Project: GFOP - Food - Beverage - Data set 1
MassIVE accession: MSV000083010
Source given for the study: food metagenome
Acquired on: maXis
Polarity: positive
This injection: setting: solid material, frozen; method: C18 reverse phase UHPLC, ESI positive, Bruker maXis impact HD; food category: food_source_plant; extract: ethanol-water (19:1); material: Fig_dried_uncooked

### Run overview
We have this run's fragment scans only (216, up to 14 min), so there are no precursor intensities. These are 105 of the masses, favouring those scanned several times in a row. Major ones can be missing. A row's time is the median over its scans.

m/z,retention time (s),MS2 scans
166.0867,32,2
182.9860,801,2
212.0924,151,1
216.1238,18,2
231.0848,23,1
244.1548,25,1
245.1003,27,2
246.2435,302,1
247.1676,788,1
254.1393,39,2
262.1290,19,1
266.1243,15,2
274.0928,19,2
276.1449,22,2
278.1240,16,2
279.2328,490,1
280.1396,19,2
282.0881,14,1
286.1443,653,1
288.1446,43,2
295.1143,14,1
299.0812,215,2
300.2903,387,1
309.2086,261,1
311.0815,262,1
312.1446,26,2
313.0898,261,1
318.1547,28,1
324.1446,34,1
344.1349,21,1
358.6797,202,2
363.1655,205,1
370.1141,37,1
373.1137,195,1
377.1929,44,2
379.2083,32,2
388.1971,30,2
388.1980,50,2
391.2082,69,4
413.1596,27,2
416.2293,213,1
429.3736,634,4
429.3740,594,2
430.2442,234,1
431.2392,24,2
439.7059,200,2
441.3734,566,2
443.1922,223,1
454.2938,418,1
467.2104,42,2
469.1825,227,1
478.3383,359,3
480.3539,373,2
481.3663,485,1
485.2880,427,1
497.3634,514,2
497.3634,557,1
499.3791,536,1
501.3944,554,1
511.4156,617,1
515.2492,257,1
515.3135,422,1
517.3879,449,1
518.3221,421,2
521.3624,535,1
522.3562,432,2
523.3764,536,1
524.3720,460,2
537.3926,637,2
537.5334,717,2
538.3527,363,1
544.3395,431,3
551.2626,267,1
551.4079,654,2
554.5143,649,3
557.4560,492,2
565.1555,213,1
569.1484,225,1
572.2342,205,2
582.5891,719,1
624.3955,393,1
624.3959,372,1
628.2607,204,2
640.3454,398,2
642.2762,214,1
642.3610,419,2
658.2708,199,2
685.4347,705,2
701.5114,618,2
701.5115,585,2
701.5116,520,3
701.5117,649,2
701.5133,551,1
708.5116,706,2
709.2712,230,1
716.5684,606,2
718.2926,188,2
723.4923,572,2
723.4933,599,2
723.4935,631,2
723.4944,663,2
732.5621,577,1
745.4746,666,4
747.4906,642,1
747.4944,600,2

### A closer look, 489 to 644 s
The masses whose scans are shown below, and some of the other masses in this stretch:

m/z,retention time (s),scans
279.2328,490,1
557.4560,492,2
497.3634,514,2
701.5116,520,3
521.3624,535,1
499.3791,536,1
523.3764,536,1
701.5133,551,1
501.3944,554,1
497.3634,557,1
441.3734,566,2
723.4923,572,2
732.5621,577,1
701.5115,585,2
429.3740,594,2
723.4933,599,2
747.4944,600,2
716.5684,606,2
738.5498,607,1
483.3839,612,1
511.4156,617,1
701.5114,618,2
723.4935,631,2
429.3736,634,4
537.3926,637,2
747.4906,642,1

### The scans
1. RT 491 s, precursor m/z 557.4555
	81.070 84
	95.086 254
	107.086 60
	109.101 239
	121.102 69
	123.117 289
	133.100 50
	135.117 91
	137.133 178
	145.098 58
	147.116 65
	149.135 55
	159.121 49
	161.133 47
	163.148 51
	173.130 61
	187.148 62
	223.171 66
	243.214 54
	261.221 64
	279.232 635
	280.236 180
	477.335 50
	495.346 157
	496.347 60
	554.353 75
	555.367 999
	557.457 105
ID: Composition C36H61O4+; not identified further. A better scan would help confirm this.

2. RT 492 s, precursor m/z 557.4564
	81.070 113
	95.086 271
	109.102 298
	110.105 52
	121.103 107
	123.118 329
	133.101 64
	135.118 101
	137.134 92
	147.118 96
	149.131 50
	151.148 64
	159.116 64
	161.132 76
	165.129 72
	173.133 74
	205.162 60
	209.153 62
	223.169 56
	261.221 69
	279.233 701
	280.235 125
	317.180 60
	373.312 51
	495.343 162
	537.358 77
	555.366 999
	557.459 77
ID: Composition C36H61O4+; not identified further. A better scan would help confirm this. Estimated probability 0.94.
Assigned peaks:
- 557.459 C36H61O4+ precursor
- 373.312 C25H41O2+
- 279.233 C18H31O2+
- 261.221 C18H29O+
- 209.153 C13H21O2+
- 173.133 C13H17+
- 165.129 C11H17O+
- 151.148 C11H19+
- 147.118 C11H15+
- 135.118 C10H15+
- 133.101 C10H13+
- 123.118 C9H15+
- 109.102 C8H13+
- 95.086 C7H11+
- 81.070 C6H9+

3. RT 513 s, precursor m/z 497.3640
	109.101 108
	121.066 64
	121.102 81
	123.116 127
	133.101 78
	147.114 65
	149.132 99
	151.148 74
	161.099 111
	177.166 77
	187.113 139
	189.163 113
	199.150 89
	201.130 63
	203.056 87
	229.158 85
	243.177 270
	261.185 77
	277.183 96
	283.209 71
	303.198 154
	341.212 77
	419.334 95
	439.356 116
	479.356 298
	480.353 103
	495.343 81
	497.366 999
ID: Best ion formula, uncertain: C32H49O4+. Estimated probability 0.69.
Assigned peaks:
- 497.366 C32H49O4+ precursor
- 479.356 C32H47O3+ loss of H2O
- 419.334 C30H43O+ loss of C2H6O3
- 341.212 C22H29O3+
- 303.198 C19H27O3+
- 277.183 C17H25O3+
- 243.177 C17H23O+
- 199.150 C15H19+
- 187.113 C13H15O+
- 151.148 C11H19+
- 133.101 C10H13+
- 121.102 C9H13+
- 121.066 C8H9O+
- 109.101 C8H13+

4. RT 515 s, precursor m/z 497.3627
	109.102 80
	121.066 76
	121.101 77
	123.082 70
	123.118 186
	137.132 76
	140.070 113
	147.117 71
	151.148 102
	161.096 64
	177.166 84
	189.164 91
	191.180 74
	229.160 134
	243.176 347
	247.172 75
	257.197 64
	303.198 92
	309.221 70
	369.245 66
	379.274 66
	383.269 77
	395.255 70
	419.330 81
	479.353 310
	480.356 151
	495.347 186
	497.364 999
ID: Best ion formula, uncertain: C32H49O4+.

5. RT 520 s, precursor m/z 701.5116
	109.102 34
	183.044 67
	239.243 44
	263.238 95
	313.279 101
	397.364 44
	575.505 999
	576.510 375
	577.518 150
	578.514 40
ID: Best ion formula, uncertain: C39H74O8P+. This ion alone may not settle the call. Estimated probability 0.85.
Assigned peaks:
- 575.505 C37H67O4+
- 263.238 C18H31O+
- 183.044 C12H7O2+

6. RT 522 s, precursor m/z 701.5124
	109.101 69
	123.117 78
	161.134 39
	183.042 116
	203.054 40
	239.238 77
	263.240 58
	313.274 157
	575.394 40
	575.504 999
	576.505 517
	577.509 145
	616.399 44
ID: [M+H]+ of C39H73O8P; a weak lead is 1-palmitoyl-2-linoleoyl-glycero-3-phosphoethanol, CCCCCC=CCC=CCCCCCCCC(=O)OC(COC(=O)CCCCCCCCCCCCCCC)COP(=O)(O)OCC or something close to it. Estimated probability 0.54. Class: Glycerophospholipids.
Assigned peaks:
- 575.504 C37H67O4+
- 313.274 C19H37O3+
- 239.238 C16H31O+
- 183.042 C5H12O5P+
- 123.117 C9H15+
- 109.101 C8H13+

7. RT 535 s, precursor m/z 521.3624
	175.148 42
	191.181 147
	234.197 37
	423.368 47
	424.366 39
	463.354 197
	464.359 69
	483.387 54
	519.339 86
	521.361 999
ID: Composition C32H50NaO4+; not identified further. This ion alone may not settle the call. Estimated probability 0.97.
Assigned peaks:
- 521.361 C32H50NaO4+ precursor
- 463.354 C30H48NaO2+ loss of C2H2O2
- 191.181 C14H23+
- 175.148 C13H19+

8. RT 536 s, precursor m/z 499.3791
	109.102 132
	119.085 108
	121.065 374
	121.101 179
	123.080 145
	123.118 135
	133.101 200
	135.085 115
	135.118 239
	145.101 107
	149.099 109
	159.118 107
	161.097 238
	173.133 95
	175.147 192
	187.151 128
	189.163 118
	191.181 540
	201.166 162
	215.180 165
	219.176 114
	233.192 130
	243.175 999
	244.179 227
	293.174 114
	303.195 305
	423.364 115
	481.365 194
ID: Composition C32H51O4+; not identified further. Estimated probability 0.99.
Assigned peaks:
- 423.364 C30H47O+ loss of C2H4O3
- 243.175 C17H23O+
- 233.192 C16H25O+
- 219.176 C15H23O+
- 215.180 C16H23+
- 201.166 C15H21+
- 191.181 C14H23+
- 173.133 C13H17+
- 161.097 C11H13O+
- 159.118 C12H15+
- 145.101 C11H13+
- 135.118 C10H15+
- 133.101 C10H13+
- 123.118 C9H15+
- 123.080 C8H11O+
- 121.101 C9H13+
- 121.065 C8H9O+
- 119.085 C9H11+
- 109.102 C8H13+

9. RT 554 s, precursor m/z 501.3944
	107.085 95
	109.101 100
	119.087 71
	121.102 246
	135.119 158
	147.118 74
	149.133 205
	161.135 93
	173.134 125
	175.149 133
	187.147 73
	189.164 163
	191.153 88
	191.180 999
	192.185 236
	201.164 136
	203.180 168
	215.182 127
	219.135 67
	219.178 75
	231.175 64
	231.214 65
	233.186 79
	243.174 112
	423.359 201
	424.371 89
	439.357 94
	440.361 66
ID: Composition C32H53O4+; not identified further. Estimated probability 1.00. Class: Prenol lipids.
Assigned peaks:
- 439.357 C30H47O2+ loss of C2H6O2
- 231.175 C16H23O+
- 203.180 C15H23+
- 201.164 C15H21+
- 191.180 C14H23+
- 175.149 C13H19+
- 149.133 C11H17+
- 147.118 C11H15+
- 121.102 C9H13+
- 119.087 C9H11+
- 109.101 C8H13+

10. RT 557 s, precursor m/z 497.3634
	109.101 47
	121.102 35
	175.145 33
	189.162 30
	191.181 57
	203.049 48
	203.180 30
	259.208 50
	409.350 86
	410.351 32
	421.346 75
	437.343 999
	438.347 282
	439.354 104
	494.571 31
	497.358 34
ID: Best ion formula, uncertain: C32H49O4+. The call may need more than this one scan. Estimated probability 0.66.
Assigned peaks:
- 437.343 C30H45O2+ loss of C2H4O2
- 421.346 C30H45O+ loss of C2H4O3
- 409.350 C29H45O+ loss of C3H4O3
- 259.208 C18H27O+
- 191.181 C14H23+
- 109.101 C8H13+

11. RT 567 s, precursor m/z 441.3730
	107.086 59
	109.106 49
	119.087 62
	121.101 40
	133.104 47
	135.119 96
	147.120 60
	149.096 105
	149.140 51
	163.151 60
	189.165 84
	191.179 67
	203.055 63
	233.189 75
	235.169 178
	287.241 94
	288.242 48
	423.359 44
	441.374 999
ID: Composition C30H49O2+; not identified further.

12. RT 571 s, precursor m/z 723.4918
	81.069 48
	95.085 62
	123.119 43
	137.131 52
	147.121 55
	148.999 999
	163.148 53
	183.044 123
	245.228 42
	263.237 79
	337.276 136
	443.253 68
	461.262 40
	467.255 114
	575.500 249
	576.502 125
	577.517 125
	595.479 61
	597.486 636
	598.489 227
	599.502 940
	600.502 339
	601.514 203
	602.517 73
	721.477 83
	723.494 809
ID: Likely formula C39H73O8P ([M+Na]+, ion C39H73NaO8P+). This ion alone may not settle the call. Estimated probability 0.70.
Assigned peaks:
- 723.494 C39H73NaO8P+ precursor
- 599.502 C37H68NaO4+
- 577.517 C35H70NaO4+
- 467.255 C23H41NaO6P+
- 337.276 C21H37O3+
- 245.228 C18H29+
- 183.044 C12H7O2+
- 163.148 C12H19+
- 148.999 C2H7NaO4P+
- 95.085 C7H11+

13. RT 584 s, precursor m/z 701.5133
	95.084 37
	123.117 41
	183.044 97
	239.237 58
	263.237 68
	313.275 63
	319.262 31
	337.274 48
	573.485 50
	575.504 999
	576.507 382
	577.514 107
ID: [M+H]+ of C39H73O8P; a weak lead is 1-palmitoyl-2-linoleoyl-glycero-3-phosphoethanol, CCCCCC=CCC=CCCCCCCCC(=O)OC(COC(=O)CCCCCCCCCCCCCCC)COP(=O)(O)OCC or something close to it. Estimated probability 0.56. Class: Glycerophospholipids.
Assigned peaks:
- 575.504 C37H67O4+
- 337.274 C21H37O3+
- 313.275 C19H37O3+
- 263.237 C18H31O+
- 239.237 C16H31O+
- 183.044 C12H7O2+
- 123.117 C9H15+

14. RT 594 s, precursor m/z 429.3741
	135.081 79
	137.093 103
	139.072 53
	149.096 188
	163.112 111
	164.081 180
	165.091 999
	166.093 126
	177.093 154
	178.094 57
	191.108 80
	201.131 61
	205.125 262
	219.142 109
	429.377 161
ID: Composition C29H49O2+; not identified further. A better scan would help confirm this.

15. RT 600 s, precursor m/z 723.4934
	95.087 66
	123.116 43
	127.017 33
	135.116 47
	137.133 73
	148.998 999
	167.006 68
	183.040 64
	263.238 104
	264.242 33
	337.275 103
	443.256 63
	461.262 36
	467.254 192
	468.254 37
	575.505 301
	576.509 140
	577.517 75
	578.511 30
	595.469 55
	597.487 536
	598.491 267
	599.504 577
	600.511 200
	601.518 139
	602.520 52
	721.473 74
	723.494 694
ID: [M+Na]+ of C39H73O8P; a weak lead is CCCCCC=CCC=CCCCCCCCC(=O)OCC(COP(=O)(O)OCC)OC(=O)CCCCCCCCCCCCCCC or something close to it. This ion alone may not settle the call. Estimated probability 0.51.
Assigned peaks:
- 723.494 C39H73NaO8P+ precursor
- 601.518 C37H70NaO4+
- 599.504 C37H68NaO4+
- 467.254 C23H41NaO6P+
- 263.238 C18H31O+
- 148.998 C2H7NaO4P+
- 137.133 C10H17+

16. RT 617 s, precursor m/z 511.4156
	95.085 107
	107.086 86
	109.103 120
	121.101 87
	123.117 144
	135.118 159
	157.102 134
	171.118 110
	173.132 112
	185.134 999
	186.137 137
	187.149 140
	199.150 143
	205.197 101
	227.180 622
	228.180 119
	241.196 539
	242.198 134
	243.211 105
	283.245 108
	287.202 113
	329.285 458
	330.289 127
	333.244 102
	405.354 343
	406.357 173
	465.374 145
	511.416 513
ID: Best ion formula, uncertain: C34H55O3+. Estimated probability 0.79.
Assigned peaks:
- 511.416 C34H55O3+ precursor
- 465.374 C32H49O2+ loss of C2H6O
- 405.354 C30H45+
- 333.244 C21H33O3+
- 329.285 C23H37O+
- 287.202 C19H27O2+
- 283.245 C21H31+
- 243.211 C18H27+
- 241.196 C18H25+
- 227.180 C17H23+
- 205.197 C15H25+
- 199.150 C15H19+
- 187.149 C14H19+
- 185.134 C14H17+
- 171.118 C13H15+
- 157.102 C12H13+
- 135.118 C10H15+
- 123.117 C9H15+
- 121.101 C9H13+
- 109.103 C8H13+
- 107.086 C8H11+

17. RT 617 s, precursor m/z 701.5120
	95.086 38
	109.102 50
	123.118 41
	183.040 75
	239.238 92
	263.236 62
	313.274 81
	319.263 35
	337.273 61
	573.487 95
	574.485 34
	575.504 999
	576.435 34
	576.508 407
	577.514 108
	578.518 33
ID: [M+H]+ of C39H73O8P; a weak lead is 1-palmitoyl-2-linoleoyl-glycero-3-phosphoethanol, CCCCCC=CCC=CCCCCCCCC(=O)OC(COC(=O)CCCCCCCCCCCCCCC)COP(=O)(O)OCC or something close to it. Estimated probability 0.56.
Assigned peaks:
- 575.504 C37H67O4+
- 313.274 C19H37O3+
- 239.238 C16H31O+
- 123.118 C9H15+
- 109.102 C8H13+

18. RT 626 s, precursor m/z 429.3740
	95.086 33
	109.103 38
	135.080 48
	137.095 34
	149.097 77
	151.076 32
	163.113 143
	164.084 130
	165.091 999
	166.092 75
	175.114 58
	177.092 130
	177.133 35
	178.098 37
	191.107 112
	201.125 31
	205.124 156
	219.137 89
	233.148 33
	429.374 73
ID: Likely formula C29H48O2 ([M+H]+, ion C29H49O2+). Estimated probability 0.73. Class: Prenol lipids.
Assigned peaks:
- 429.374 C29H49O2+ precursor
- 205.124 C13H17O2+
- 191.107 C12H15O2+
- 177.092 C11H13O2+
- 165.091 C10H13O2+
- 164.084 C10H12O2+•
- 163.113 C11H15O+
- 149.097 C10H13O+
- 135.080 C9H11O+

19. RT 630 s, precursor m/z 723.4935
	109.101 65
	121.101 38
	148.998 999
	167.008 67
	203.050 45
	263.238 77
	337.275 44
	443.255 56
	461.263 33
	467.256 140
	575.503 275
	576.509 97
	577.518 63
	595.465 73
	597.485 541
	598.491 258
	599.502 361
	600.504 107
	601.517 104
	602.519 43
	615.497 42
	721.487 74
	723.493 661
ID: [M+Na]+ of C39H73O8P; a weak lead is CCCCCC=CCC=CCCCCCCCC(=O)OCC(COP(=O)(O)OCC)OC(=O)CCCCCCCCCCCCCCC or something close to it. Estimated probability 0.53.
Assigned peaks:
- 615.497 C37H68NaO5+
- 601.517 C37H70NaO4+
- 599.502 C37H68NaO4+
- 577.518 C35H70NaO4+
- 467.256 C23H41NaO6P+
- 443.255 C21H41NaO6P+
- 337.275 C21H37O3+
- 263.238 C18H31O+
- 148.998 C2H7NaO4P+
- 109.101 C8H13+

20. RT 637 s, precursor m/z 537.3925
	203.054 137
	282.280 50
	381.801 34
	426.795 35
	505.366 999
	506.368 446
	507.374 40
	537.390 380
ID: Best ion formula, uncertain: C33H54NaO4+. Estimated probability 0.62.
Assigned peaks:
- 537.390 C33H54NaO4+ precursor
- 505.366 C32H50NaO3+ loss of CH4O

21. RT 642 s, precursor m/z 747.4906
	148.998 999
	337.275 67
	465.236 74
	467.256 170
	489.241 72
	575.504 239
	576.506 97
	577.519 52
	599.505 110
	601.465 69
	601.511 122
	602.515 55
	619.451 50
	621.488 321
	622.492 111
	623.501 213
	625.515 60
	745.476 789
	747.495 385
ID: Likely formula C41H73O8P ([M+Na]+, ion C41H73NaO8P+). Estimated probability 0.91. Class: Glycerophospholipids.
Assigned peaks:
- 747.495 C41H73NaO8P+ precursor
- 623.501 C39H68NaO4+
- 489.241 C25H39NaO6P+
- 337.275 C21H37O3+
- 148.998 C2H7NaO4P+

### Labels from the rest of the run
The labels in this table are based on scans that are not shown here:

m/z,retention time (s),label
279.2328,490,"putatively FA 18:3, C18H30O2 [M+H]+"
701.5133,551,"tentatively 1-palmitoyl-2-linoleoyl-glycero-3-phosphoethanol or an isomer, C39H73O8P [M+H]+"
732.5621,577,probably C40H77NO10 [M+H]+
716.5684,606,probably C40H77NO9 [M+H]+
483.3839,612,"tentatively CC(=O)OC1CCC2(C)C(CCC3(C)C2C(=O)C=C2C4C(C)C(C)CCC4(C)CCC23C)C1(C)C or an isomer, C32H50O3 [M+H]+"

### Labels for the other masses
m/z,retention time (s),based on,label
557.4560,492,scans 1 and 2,probably C36H61O4+
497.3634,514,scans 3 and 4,tentatively C32H49O4+
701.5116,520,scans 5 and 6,"tentatively 1-palmitoyl-2-linoleoyl-glycero-3-phosphoethanol or an isomer, C39H73O8P [M+H]+"
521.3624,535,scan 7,probably C32H50NaO4+
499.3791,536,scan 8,C32H51O4+
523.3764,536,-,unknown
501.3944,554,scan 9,C32H53O4+
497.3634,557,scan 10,tentatively C32H49O4+
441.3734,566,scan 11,probably C30H49O2+
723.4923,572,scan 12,probably C39H73O8P [M+Na]+
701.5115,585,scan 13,"tentatively 1-palmitoyl-2-linoleoyl-glycero-3-phosphoethanol or an isomer, C39H73O8P [M+H]+"
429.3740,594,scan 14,probably C29H49O2+
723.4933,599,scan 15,"tentatively CCCCCC=CCC=CCCCCCCCC(=O)OCC(COP(=O)(O)OCC)OC(=O)CCCCCCCCCCCCCCC or an isomer, C39H73O8P [M+Na]+"
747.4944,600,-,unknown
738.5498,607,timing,probably [M+Na]+ of the molecule that gives 716.5684 (C40H77NO9)
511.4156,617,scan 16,tentatively C34H55O3+
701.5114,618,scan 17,"tentatively 1-palmitoyl-2-linoleoyl-glycero-3-phosphoethanol or an isomer, C39H73O8P [M+H]+"
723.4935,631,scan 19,"tentatively CCCCCC=CCC=CCCCCCCCC(=O)OCC(COP(=O)(O)OCC)OC(=O)CCCCCCCCCCCCCCC or an isomer, C39H73O8P [M+Na]+"
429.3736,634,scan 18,probably C29H48O2 [M+H]+
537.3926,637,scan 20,tentatively C33H54NaO4+
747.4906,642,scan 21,probably C41H73O8P [M+Na]+

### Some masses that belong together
- At 606 s, 2 masses probably come from one molecule, C40H77NO9: 716.5684 [M+H]+ and 738.5498 [M+Na]+.